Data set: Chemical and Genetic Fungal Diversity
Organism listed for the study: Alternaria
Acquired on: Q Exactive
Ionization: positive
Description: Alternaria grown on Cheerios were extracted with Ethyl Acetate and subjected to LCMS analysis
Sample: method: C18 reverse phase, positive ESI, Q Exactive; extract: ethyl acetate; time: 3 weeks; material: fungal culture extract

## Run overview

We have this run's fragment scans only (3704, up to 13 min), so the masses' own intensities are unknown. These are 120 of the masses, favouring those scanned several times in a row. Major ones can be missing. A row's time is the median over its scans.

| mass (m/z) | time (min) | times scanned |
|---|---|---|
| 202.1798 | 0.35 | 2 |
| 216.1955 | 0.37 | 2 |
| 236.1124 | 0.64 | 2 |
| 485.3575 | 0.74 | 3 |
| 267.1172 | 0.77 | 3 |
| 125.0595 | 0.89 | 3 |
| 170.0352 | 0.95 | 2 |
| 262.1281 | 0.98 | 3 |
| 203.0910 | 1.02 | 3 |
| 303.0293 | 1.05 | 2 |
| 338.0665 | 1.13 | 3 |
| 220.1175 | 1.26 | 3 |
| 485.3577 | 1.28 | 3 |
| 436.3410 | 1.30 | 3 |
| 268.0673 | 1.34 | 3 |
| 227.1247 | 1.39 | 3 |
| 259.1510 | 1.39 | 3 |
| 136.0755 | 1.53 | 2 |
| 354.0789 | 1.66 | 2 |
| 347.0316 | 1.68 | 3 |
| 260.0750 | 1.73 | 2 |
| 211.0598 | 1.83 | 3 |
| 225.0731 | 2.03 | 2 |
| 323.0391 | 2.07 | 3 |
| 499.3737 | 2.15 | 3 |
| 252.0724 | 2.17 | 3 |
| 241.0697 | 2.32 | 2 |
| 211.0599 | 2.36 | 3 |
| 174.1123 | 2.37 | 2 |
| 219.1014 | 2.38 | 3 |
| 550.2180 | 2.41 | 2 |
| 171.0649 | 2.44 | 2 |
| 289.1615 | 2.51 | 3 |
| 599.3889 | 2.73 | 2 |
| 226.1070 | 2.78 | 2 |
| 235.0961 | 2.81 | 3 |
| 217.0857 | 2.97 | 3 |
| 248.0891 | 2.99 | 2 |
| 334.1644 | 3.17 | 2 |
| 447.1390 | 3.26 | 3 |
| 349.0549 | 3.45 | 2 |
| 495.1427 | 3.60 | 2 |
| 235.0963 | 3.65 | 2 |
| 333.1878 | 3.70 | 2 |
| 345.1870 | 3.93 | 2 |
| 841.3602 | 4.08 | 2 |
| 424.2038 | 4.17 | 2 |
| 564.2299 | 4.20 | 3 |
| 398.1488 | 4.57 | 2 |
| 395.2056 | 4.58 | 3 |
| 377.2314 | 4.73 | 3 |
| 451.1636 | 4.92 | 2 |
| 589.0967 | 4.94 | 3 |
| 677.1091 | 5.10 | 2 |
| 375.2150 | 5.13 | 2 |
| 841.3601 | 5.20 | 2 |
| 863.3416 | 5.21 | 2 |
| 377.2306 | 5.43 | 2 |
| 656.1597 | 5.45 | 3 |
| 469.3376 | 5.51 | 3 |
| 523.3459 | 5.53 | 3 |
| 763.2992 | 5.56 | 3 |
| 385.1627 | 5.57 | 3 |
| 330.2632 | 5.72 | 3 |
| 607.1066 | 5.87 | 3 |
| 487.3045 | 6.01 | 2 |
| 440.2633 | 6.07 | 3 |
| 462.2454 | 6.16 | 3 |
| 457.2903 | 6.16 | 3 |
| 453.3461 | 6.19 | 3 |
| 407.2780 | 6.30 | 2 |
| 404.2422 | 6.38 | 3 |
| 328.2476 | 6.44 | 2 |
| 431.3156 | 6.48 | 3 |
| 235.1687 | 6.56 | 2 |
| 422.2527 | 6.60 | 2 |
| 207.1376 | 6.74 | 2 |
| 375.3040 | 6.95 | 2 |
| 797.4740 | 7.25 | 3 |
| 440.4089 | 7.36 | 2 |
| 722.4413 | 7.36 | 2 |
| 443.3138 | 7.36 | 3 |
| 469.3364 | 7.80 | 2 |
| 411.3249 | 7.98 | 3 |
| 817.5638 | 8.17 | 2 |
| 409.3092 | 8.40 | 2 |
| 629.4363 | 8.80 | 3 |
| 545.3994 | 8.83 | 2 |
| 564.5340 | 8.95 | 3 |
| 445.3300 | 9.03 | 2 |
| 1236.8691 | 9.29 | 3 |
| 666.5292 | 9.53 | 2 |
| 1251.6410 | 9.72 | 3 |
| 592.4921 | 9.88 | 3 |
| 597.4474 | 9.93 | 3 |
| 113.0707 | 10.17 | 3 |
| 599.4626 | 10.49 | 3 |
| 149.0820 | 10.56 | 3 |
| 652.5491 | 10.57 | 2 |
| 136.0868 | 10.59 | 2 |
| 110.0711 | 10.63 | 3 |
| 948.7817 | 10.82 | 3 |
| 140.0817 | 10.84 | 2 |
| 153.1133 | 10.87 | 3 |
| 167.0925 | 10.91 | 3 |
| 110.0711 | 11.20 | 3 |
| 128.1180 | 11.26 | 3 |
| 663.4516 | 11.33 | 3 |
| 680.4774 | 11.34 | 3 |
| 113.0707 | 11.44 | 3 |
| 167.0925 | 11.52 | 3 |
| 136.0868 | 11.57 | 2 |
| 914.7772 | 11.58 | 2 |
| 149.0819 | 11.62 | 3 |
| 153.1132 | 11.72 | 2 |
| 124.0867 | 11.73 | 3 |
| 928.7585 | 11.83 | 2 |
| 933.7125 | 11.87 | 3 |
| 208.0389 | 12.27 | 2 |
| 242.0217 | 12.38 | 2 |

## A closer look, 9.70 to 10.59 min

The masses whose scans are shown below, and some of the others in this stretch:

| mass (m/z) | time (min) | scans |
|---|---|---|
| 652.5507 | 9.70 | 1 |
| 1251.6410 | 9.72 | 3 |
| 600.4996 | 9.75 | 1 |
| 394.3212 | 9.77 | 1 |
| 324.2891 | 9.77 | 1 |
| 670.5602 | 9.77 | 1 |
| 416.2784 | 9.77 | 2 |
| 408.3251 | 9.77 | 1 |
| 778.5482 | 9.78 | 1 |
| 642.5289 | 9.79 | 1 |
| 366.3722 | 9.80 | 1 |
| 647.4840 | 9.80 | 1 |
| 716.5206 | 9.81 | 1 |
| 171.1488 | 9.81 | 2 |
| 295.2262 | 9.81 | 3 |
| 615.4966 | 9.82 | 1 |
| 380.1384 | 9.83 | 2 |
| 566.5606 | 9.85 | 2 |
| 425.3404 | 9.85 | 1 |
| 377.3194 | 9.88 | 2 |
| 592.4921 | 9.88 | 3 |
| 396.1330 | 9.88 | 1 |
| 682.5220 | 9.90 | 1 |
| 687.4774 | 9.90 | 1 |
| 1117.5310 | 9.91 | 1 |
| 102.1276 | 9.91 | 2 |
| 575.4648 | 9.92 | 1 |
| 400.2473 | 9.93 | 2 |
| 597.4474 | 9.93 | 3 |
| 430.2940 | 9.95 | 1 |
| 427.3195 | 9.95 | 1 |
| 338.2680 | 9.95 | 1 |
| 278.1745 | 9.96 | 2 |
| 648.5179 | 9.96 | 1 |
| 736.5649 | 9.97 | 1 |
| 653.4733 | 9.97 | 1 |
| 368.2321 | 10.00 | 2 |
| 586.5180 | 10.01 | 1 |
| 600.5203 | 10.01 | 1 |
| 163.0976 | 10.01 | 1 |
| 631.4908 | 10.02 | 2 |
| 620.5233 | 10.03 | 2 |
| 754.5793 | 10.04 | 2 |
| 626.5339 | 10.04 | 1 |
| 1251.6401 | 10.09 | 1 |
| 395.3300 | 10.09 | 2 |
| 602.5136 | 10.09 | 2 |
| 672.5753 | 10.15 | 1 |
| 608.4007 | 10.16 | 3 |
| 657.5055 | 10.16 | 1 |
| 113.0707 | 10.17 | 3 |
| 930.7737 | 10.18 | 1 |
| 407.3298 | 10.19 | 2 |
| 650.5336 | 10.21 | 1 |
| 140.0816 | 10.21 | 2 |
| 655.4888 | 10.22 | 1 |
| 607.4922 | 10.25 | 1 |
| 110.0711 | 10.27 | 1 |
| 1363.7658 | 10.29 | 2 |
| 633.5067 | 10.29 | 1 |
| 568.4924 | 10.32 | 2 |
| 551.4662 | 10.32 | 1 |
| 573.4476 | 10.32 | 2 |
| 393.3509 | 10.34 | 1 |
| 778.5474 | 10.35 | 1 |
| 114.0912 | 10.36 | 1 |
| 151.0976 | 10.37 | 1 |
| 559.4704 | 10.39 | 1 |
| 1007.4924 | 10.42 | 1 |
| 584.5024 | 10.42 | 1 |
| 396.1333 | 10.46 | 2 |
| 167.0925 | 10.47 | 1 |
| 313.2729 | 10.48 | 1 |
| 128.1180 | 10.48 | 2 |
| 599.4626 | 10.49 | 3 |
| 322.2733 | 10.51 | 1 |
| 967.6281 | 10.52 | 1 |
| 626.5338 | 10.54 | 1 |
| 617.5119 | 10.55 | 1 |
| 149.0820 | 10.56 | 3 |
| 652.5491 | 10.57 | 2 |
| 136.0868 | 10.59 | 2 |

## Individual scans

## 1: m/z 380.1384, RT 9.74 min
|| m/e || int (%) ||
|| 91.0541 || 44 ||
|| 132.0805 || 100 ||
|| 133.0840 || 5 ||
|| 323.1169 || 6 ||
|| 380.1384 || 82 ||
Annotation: Composition C24H18N3O2+; not identified further.

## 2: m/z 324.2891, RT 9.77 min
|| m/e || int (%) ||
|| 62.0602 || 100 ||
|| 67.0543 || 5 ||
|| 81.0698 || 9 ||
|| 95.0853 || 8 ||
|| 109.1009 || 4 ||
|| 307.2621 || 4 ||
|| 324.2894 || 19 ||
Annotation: Lipid NAE 18:2 (C20H37NO2, [M+H]+); chains and positions are not fixed.

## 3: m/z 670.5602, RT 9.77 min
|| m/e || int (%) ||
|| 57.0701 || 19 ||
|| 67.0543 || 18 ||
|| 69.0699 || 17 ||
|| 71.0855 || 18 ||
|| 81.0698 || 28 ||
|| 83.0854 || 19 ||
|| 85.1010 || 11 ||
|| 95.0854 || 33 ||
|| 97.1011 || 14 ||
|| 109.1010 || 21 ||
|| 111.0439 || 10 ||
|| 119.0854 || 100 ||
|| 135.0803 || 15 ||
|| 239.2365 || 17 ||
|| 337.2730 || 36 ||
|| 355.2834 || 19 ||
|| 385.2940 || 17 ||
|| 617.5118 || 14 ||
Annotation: Composition C39H76NO7+; not identified further.

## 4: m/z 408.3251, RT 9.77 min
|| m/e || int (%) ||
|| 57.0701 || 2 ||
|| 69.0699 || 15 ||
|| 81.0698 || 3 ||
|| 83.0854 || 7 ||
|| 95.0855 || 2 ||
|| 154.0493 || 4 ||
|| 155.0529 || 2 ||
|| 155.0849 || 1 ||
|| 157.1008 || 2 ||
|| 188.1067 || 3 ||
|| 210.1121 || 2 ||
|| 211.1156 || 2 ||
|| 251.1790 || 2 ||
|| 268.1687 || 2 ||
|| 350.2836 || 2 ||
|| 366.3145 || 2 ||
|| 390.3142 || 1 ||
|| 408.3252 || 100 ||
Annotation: Ion formula probably C28H42NO+.

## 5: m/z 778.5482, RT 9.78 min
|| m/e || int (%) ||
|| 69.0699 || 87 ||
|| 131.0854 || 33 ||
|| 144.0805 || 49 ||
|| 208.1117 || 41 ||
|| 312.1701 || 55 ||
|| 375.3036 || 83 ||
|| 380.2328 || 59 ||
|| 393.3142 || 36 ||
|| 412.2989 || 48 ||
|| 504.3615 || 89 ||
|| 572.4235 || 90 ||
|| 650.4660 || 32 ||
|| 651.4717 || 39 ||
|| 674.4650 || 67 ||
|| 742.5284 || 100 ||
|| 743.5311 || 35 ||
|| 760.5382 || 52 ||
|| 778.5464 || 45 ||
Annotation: Neutral losses: H2O to 760.5382, 2 H2O to 742.5284. Low-mass fragments fit 144.0805 C10H10N+, 131.0854 C10H11+, 69.0699 C5H9+.

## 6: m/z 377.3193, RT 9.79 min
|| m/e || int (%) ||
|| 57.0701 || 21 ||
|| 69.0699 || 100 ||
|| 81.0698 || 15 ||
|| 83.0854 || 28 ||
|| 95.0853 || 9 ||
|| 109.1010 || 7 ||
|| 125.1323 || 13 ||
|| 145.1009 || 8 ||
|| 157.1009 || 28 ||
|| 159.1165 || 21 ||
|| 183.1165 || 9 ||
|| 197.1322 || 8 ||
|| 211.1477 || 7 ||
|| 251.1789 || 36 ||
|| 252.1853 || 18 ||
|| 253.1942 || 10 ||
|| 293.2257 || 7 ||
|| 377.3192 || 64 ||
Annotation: Composition C28H41+; not identified further. Likely class: Steroids and steroid derivatives.

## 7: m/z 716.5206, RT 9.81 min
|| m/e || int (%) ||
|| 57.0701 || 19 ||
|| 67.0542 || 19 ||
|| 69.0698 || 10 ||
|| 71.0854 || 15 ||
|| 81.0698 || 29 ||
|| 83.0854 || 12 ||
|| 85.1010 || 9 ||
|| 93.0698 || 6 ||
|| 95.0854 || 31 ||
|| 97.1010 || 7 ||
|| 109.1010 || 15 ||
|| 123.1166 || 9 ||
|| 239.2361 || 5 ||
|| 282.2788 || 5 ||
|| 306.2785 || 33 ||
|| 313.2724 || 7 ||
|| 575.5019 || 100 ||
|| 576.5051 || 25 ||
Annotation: phosphatidylethanolamine; PE 34:2; C39H74NO8P; [M+H]+. Sum composition; the individual chains are not resolved.

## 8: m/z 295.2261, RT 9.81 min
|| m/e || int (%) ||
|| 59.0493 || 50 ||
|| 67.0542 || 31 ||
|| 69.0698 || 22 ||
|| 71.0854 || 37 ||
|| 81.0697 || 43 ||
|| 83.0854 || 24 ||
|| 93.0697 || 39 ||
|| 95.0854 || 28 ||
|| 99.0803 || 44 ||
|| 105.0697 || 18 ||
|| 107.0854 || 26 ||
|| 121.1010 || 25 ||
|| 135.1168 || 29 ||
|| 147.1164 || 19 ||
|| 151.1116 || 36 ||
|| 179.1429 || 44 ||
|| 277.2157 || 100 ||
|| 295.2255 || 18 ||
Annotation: Ion C18H31O3+, likely [M+H]+ of C18H30O3; structure open.

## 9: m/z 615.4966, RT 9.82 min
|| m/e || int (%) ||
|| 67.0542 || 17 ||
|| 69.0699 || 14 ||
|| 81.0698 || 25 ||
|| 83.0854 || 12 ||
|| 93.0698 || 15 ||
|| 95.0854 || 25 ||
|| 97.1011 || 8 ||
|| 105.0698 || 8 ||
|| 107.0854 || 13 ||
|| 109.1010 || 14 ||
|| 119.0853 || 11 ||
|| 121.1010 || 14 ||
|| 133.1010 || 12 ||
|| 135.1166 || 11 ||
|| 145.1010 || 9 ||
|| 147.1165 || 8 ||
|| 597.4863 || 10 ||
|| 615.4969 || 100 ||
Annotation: Composition C39H67O5+; not identified further. Likely class: Glycerolipids.

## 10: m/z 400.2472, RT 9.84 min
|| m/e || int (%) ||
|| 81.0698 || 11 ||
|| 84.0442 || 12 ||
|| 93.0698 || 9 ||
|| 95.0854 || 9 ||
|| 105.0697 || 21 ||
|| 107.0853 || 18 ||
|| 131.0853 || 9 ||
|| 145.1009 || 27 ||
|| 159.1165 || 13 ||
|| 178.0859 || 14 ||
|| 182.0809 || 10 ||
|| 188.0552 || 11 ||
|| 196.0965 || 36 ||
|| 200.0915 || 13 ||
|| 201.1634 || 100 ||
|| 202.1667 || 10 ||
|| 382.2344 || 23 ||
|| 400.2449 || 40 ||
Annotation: Formula C24H33NO4, ion [M+H]+. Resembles Altersetin (C1(=C(O)C2(C)C(C=CC=CC)C=CC3CC(C)CCC32)C(=O)C(C(C)O)N=C1O) but not peak for peak; possibly an isomer. The isomer CC=CC=CC1C=CC2CC(C)CCC2C1(C)C(=O)c1c(O)[nH]c(C(C)O)c1O fits about as well.

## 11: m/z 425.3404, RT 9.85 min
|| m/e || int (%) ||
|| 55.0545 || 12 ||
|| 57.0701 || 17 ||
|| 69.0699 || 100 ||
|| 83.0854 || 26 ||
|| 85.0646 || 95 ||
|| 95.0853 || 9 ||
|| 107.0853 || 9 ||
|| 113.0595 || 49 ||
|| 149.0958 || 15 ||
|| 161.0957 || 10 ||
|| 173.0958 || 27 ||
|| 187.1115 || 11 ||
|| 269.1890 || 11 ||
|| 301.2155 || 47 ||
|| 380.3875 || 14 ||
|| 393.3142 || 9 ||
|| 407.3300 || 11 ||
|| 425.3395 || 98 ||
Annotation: Ion C29H45O2+, likely [M+H]+ of C29H44O2; structure open.

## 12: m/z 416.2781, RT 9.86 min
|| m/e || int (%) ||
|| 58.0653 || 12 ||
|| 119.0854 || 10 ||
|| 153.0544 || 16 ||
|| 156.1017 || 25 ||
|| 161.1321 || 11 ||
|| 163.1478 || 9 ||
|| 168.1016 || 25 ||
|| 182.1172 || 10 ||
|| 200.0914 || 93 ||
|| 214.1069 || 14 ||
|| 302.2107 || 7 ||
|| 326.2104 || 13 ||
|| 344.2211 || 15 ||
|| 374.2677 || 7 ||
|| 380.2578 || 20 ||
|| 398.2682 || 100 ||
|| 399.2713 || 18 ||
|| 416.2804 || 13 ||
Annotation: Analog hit: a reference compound | CCC(C)c1c(O)c(C(=O)C2C3C(C)CC(C)CC3C=CC2C2(C)OC2C)c(O)n1C | [M+H]+ | delta -14.0157 | -CH2. Ion C25H38NO4+, neutral C25H37NO4. Reads as one CH2 fewer (demethylated form or lower homolog). The link is tentative.

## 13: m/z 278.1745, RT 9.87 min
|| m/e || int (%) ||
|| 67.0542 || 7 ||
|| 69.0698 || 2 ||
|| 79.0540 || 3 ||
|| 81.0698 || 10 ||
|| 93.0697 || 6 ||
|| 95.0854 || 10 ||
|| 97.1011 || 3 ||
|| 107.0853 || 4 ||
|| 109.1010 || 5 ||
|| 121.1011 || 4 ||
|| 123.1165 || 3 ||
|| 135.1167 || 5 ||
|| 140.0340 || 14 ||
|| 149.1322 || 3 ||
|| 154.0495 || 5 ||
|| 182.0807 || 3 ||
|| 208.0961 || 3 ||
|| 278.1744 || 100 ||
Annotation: Ion C16H24NO3+, likely [M+H]+ of C16H23NO3; structure open.
Candidates for C16H23NO3 [M+H]+, with the chance of each: Cordypyridone B, C=CC1(C)CC(C)CC(C)C1c1c(O)ccn(O)c1=O, p=0.18; CC1CC(C)C2c3c(ccn(O)c3=O)OC(C)C2(C)C1, p=0.08; Asperpyridone A, COn1ccc2c(c1=O)C1C(C)CC(C)CC1C(C)O2, p=0.04; Hypocrellutin A, CC1CC(C)C2c3c(ccn(O)c3=O)OC(C)(C1)C2C, p=0.04; Methyl pyridoxatin, C=CC1CC(C)CC(C)C1c1c(O)ccn(OC)c1=O, p=0.03; other, p=0.63

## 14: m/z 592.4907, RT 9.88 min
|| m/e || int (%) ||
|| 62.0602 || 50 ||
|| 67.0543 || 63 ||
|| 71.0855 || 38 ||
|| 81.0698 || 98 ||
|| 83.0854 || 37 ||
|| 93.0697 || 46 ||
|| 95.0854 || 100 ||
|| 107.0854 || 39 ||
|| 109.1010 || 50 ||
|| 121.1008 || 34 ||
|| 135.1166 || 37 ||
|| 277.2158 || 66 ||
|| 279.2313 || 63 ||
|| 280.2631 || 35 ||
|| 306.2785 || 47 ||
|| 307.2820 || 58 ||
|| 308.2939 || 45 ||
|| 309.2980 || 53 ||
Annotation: Composition C36H66NO5+; not identified further.

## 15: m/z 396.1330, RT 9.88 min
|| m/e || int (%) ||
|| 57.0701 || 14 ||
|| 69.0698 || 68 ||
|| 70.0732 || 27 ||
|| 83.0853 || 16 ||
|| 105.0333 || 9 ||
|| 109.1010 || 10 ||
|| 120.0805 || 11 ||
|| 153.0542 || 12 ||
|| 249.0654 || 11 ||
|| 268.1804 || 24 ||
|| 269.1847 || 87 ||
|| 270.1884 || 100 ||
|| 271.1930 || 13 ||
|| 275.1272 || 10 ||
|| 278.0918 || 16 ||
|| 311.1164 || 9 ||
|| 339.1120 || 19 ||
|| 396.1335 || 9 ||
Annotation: Low-mass fragments fit 153.0542 C8H9O3+, 120.0805 C8H10N+, 83.0853 C6H11+, 69.0698 C5H9+, 57.0701 C4H9+.

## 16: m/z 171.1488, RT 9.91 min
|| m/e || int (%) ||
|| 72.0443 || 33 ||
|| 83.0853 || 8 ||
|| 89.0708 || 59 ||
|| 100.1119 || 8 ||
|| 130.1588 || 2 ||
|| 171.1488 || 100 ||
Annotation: Ion C9H19N2O+, likely [M+H]+ of C9H18N2O; structure open.
Candidates for C9H18N2O [M+H]+, with the chance of each: 3-Cyclohexyl-1,1-dimethylurea, CN(C)C(=O)NC1CCCCC1, p=0.28; other, p=0.72

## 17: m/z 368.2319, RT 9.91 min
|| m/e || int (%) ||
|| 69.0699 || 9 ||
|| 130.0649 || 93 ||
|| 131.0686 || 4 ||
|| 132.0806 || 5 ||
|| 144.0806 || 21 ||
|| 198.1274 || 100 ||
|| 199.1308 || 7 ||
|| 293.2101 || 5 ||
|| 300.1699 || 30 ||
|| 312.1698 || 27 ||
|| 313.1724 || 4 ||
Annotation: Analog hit: Tryprostatin B | CC(C)=CCc1[nH]c2ccccc2c1CC1NC(=O)C2CCCN2C1=O | [M+H]+ | delta +16.0313 | +CH4. Ion C22H30N3O2+, neutral C22H29N3O2. The formula is firmer than the structure.

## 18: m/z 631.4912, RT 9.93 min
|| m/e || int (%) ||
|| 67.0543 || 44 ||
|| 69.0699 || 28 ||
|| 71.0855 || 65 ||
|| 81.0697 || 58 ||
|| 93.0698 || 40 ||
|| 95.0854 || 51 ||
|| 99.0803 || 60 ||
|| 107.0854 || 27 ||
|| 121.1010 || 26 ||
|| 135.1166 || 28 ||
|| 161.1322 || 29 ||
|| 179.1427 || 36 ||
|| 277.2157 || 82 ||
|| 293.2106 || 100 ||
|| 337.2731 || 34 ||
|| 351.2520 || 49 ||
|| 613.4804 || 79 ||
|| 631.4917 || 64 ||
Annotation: Ion C39H67O6+, likely [M+H]+ of C39H66O6; structure open. Likely class: Glycerolipids.

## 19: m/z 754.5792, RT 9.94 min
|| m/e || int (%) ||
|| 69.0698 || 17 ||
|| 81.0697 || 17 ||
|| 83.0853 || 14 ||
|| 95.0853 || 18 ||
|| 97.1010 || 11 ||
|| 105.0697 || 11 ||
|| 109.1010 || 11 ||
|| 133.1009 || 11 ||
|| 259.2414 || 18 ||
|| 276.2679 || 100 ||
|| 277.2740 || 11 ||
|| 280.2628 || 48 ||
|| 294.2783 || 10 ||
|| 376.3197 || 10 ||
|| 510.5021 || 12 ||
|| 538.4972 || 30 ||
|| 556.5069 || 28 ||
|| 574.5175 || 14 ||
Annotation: Ion C43H80NO9+, likely [M+H]+ of C43H79NO9; structure open.

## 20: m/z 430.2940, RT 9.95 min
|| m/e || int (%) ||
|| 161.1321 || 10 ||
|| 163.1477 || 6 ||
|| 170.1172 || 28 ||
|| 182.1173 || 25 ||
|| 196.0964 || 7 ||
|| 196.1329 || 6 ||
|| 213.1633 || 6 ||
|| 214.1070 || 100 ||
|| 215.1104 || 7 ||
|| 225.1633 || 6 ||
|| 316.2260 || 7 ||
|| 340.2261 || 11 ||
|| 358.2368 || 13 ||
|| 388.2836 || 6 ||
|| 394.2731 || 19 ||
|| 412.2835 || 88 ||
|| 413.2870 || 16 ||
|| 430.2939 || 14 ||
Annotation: [M+H]+ of C26H39NO4; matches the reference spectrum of CCC(C)c1c(O)c(C(=O)C2C3C(C)CC(C)CC3C=CC2C2(C)OC2C)c(O)n1C.

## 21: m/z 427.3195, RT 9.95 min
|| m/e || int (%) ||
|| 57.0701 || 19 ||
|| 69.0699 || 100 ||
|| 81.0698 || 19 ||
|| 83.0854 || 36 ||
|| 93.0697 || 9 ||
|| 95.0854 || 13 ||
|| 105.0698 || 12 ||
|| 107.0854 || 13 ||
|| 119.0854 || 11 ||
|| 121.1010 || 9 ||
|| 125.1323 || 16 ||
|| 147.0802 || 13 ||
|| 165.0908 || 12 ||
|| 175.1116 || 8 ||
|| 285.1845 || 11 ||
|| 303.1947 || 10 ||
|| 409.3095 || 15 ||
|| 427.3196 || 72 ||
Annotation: Level 3: related to the [M+H]+ ion of Ergosterol peroxide, CC(C)C(C)C=CC(C)C1CCC2C1(C)CCC1C23C=CC2(CC(O)CCC12C)OO3, with -H2 (-2.0157 Da). That gives C28H42O3 ([M+H]+). The scaffold is a hypothesis.

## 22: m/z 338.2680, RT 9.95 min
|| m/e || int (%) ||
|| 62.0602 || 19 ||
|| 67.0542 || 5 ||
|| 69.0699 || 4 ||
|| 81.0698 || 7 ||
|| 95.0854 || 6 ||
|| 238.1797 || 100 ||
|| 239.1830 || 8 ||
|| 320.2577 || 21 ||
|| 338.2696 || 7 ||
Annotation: Composition C20H36NO3+; not identified further.

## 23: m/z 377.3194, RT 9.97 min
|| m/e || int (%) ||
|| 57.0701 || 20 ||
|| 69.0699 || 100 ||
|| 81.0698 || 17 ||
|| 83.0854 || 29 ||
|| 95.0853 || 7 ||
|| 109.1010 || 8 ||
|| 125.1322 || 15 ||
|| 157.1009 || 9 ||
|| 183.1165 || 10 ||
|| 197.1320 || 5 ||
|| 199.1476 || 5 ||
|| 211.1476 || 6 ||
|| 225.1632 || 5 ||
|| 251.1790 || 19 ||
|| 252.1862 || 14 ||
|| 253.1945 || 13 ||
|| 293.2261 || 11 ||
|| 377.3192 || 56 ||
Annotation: Composition C28H41+; not identified further.

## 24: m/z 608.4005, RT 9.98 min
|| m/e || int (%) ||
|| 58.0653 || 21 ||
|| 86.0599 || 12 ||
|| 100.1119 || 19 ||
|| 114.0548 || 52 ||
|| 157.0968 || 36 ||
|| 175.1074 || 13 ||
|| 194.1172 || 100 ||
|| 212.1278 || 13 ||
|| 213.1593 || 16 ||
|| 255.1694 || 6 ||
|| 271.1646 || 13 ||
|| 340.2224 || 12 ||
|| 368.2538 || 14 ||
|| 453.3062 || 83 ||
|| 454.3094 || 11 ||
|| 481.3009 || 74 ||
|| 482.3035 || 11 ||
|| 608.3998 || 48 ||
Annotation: Ion C31H54N5O7+, likely [M+H]+ of C31H53N5O7; structure open. Likely class: Peptidomimetics.
Candidates for C31H53N5O7 [M+H]+, with the chance of each: CCC(C)C1NC(=O)C2CCCN2C(=O)C(C(C)CC)OC(=O)CCNC(=O)C(C)N(C)C(=O)C(C(C)CC)N(C)C1=O, p=0.07; CCC(C)C1N=C(O)C2CCCN2C(=O)C(CC(C)C)OC(=O)CCN=C(O)C(C)N(C)C(=O)C(C(C)CC)N(C)C1=O, p=0.06; other, p=0.87

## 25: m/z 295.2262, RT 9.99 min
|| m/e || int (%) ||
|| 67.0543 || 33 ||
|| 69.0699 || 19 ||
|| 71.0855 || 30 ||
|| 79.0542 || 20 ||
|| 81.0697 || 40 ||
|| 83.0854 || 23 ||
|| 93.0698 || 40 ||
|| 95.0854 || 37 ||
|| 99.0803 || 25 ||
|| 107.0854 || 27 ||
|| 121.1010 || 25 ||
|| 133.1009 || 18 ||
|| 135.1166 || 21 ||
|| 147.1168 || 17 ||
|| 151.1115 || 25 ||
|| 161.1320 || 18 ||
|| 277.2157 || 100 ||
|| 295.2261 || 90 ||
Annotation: Composition C18H31O3+; not identified further.

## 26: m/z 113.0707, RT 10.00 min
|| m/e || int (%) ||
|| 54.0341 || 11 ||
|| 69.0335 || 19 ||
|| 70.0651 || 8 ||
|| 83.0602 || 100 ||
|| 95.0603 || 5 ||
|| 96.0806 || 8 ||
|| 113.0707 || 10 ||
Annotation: Ion C5H9N2O+, likely [M+H]+ of C5H8N2O; structure open.
Candidates for C5H8N2O [M+H]+, with the chance of each: 2H-pyrimidin-1-ylmethanol, OCN1C=CC=NC1, p=0.28; other, p=0.72

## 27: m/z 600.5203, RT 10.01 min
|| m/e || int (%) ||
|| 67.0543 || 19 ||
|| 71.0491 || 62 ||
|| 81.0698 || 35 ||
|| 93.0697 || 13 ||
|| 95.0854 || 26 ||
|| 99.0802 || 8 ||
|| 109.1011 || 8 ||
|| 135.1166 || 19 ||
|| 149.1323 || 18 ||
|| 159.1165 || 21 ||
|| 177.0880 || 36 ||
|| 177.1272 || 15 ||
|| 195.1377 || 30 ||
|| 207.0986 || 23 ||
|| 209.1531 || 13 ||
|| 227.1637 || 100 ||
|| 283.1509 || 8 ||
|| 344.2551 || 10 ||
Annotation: Low-mass fragments fit 159.1165 C12H15+, 95.0854 C7H11+, 81.0698 C6H9+, 71.0491 C4H7O+, 67.0543 C5H7+.

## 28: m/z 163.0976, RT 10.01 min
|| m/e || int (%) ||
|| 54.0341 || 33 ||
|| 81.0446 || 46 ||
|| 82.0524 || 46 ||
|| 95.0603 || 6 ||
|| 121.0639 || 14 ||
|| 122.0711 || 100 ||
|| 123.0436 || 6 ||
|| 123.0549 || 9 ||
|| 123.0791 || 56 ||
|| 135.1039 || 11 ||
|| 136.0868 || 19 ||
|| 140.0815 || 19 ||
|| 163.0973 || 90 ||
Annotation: Composition C8H11N4+; not identified further.

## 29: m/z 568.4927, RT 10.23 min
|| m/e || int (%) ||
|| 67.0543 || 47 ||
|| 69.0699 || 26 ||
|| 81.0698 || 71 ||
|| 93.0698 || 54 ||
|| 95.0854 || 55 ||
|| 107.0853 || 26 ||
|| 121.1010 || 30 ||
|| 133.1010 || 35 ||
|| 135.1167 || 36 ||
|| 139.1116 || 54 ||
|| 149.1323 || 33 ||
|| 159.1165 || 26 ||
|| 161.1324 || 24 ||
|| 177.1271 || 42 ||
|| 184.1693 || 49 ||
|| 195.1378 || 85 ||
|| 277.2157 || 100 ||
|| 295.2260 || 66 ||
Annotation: Ion formula probably C34H66NO5+. Another ion of the same compound would help confirm this.

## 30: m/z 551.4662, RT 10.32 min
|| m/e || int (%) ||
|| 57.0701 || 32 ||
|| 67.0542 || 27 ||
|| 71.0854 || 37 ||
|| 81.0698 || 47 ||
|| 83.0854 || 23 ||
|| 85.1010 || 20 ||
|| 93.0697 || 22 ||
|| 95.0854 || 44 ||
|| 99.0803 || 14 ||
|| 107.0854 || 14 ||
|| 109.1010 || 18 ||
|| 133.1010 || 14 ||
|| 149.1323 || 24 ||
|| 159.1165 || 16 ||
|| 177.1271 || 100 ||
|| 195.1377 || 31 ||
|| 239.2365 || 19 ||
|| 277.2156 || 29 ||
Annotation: Ion formula probably C34H63O5+.

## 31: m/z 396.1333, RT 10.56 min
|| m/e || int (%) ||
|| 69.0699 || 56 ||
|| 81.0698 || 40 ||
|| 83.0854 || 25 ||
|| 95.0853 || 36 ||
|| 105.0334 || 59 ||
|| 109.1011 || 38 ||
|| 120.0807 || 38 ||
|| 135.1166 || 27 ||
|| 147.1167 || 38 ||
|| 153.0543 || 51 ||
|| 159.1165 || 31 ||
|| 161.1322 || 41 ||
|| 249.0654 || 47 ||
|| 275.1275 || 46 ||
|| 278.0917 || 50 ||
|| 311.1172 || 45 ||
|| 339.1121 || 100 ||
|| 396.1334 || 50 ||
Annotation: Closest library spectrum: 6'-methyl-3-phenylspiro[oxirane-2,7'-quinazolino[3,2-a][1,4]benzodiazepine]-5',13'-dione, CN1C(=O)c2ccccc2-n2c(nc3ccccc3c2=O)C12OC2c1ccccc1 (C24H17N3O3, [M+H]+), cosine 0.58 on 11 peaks; too weak to name it. Formula candidates: C24H18N3O3+ 0.78. If right, neutral C24H17N3O3, [M+H]+. Low-mass fragments fit 161.1322 C12H17+, 153.0543 C8H9O3+, 147.1167 C11H15+, 81.0698 C6H9+, 69.0699 C5H9+.

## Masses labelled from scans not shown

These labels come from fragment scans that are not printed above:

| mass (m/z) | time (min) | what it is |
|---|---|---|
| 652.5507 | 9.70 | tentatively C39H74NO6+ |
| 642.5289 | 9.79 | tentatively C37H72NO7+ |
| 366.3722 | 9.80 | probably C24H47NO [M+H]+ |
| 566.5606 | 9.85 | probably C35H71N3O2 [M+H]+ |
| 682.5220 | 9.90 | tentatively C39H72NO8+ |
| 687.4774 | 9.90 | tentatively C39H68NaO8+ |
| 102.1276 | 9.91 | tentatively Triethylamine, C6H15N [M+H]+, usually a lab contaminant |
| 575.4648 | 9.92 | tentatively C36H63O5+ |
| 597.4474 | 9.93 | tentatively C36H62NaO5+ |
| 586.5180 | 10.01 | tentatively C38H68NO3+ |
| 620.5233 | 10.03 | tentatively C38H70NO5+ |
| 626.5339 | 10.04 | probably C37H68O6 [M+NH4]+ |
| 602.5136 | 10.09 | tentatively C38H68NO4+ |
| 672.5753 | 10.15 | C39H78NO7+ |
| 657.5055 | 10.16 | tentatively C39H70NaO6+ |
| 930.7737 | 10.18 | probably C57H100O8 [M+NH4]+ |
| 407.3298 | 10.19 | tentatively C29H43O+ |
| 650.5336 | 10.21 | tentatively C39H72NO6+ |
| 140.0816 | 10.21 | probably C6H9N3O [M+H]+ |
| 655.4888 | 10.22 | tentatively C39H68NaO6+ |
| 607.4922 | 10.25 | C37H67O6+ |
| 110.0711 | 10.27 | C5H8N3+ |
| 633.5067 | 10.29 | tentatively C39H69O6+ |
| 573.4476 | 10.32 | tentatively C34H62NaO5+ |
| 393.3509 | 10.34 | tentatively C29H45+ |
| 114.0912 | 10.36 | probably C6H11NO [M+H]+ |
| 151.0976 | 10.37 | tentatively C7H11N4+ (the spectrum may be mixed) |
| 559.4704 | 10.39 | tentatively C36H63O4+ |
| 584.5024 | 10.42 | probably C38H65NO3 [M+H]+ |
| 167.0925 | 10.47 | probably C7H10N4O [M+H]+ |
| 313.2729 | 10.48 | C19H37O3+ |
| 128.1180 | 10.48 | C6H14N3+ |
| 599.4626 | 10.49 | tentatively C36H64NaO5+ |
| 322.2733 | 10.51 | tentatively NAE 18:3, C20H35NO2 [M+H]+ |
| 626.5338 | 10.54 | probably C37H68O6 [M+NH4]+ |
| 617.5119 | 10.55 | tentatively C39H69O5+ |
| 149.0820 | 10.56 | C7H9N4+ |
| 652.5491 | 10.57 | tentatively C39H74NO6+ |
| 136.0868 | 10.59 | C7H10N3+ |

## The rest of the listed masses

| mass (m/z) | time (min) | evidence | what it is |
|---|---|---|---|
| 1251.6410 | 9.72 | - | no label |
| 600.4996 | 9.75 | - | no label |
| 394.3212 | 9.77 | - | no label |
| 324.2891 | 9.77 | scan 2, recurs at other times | NAE 18:2, C20H37NO2 [M+H]+ (perhaps background, or a peak's tail) |
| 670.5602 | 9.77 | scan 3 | C39H76NO7+ |
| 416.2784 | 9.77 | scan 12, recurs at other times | probably C25H37NO4 [M+H]+ (perhaps background, or a peak's tail) |
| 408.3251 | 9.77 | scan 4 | tentatively C28H42NO+ |
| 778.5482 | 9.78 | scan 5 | no label |
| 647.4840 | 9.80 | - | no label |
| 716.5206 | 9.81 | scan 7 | PE 34:2, C39H74NO8P [M+H]+ |
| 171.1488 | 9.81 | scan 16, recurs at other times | probably C9H18N2O [M+H]+ (perhaps background, or a peak's tail) |
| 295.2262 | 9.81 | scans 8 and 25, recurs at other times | probably C18H30O3 [M+H]+ (perhaps background, or a peak's tail) |
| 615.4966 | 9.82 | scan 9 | C39H67O5+ |
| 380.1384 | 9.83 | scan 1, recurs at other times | C24H18N3O2+ (perhaps background, or a peak's tail) |
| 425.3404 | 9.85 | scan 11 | probably C29H44O2 [M+H]+ |
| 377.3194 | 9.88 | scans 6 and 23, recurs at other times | C28H41+ (perhaps background, or a peak's tail) |
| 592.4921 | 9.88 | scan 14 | C36H66NO5+ |
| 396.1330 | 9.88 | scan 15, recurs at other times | no label (perhaps background, or a peak's tail) |
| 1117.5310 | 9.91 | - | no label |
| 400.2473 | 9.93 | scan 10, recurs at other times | tentatively Altersetin or an isomer, C24H33NO4 [M+H]+ (perhaps background, or a peak's tail) |
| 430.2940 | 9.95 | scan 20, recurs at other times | putatively CCC(C)c1c(O)c(C(=O)C2C3C(C)CC(C)CC3C=CC2C2(C)OC2C)c(O)n1C, C26H39NO4 [M+H]+ (perhaps background, or a peak's tail) |
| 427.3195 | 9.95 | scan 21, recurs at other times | probably C28H42O3 [M+H]+ (perhaps background, or a peak's tail) |
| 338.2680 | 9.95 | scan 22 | C20H36NO3+ |
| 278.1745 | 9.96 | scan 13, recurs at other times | probably C16H23NO3 [M+H]+ (perhaps background, or a peak's tail) |
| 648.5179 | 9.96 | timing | probably [M+NH4]+ of the molecule that gives 631.4908 (C39H66O6) |
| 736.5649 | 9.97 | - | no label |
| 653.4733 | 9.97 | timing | probably [M+Na]+ of the molecule that gives 631.4908 (C39H66O6) |
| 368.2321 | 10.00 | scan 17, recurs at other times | probably C22H29N3O2 [M+H]+ (perhaps background, or a peak's tail) |
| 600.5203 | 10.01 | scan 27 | no label |
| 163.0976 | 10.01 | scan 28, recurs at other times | C8H11N4+ (perhaps background, or a peak's tail) |
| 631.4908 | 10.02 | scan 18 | probably C39H66O6 [M+H]+ |
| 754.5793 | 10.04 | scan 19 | probably C43H79NO9 [M+H]+ |
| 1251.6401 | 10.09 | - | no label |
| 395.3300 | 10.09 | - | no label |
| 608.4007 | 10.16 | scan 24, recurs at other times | probably C31H53N5O7 [M+H]+ (perhaps background, or a peak's tail) |
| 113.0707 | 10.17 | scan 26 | probably C5H8N2O [M+H]+ |
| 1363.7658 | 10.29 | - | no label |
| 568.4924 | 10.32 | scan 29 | tentatively C34H66NO5+ |
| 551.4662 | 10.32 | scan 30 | tentatively C34H63O5+ |
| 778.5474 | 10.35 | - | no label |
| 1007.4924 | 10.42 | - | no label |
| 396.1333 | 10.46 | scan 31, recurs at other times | no label (perhaps background, or a peak's tail) |
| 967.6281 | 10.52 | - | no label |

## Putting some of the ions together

- At 10.02 min, 3 masses probably come from one molecule, C39H66O6: 631.4908 [M+H]+, 653.4733 [M+Na]+ and 648.5179 [M+NH4]+.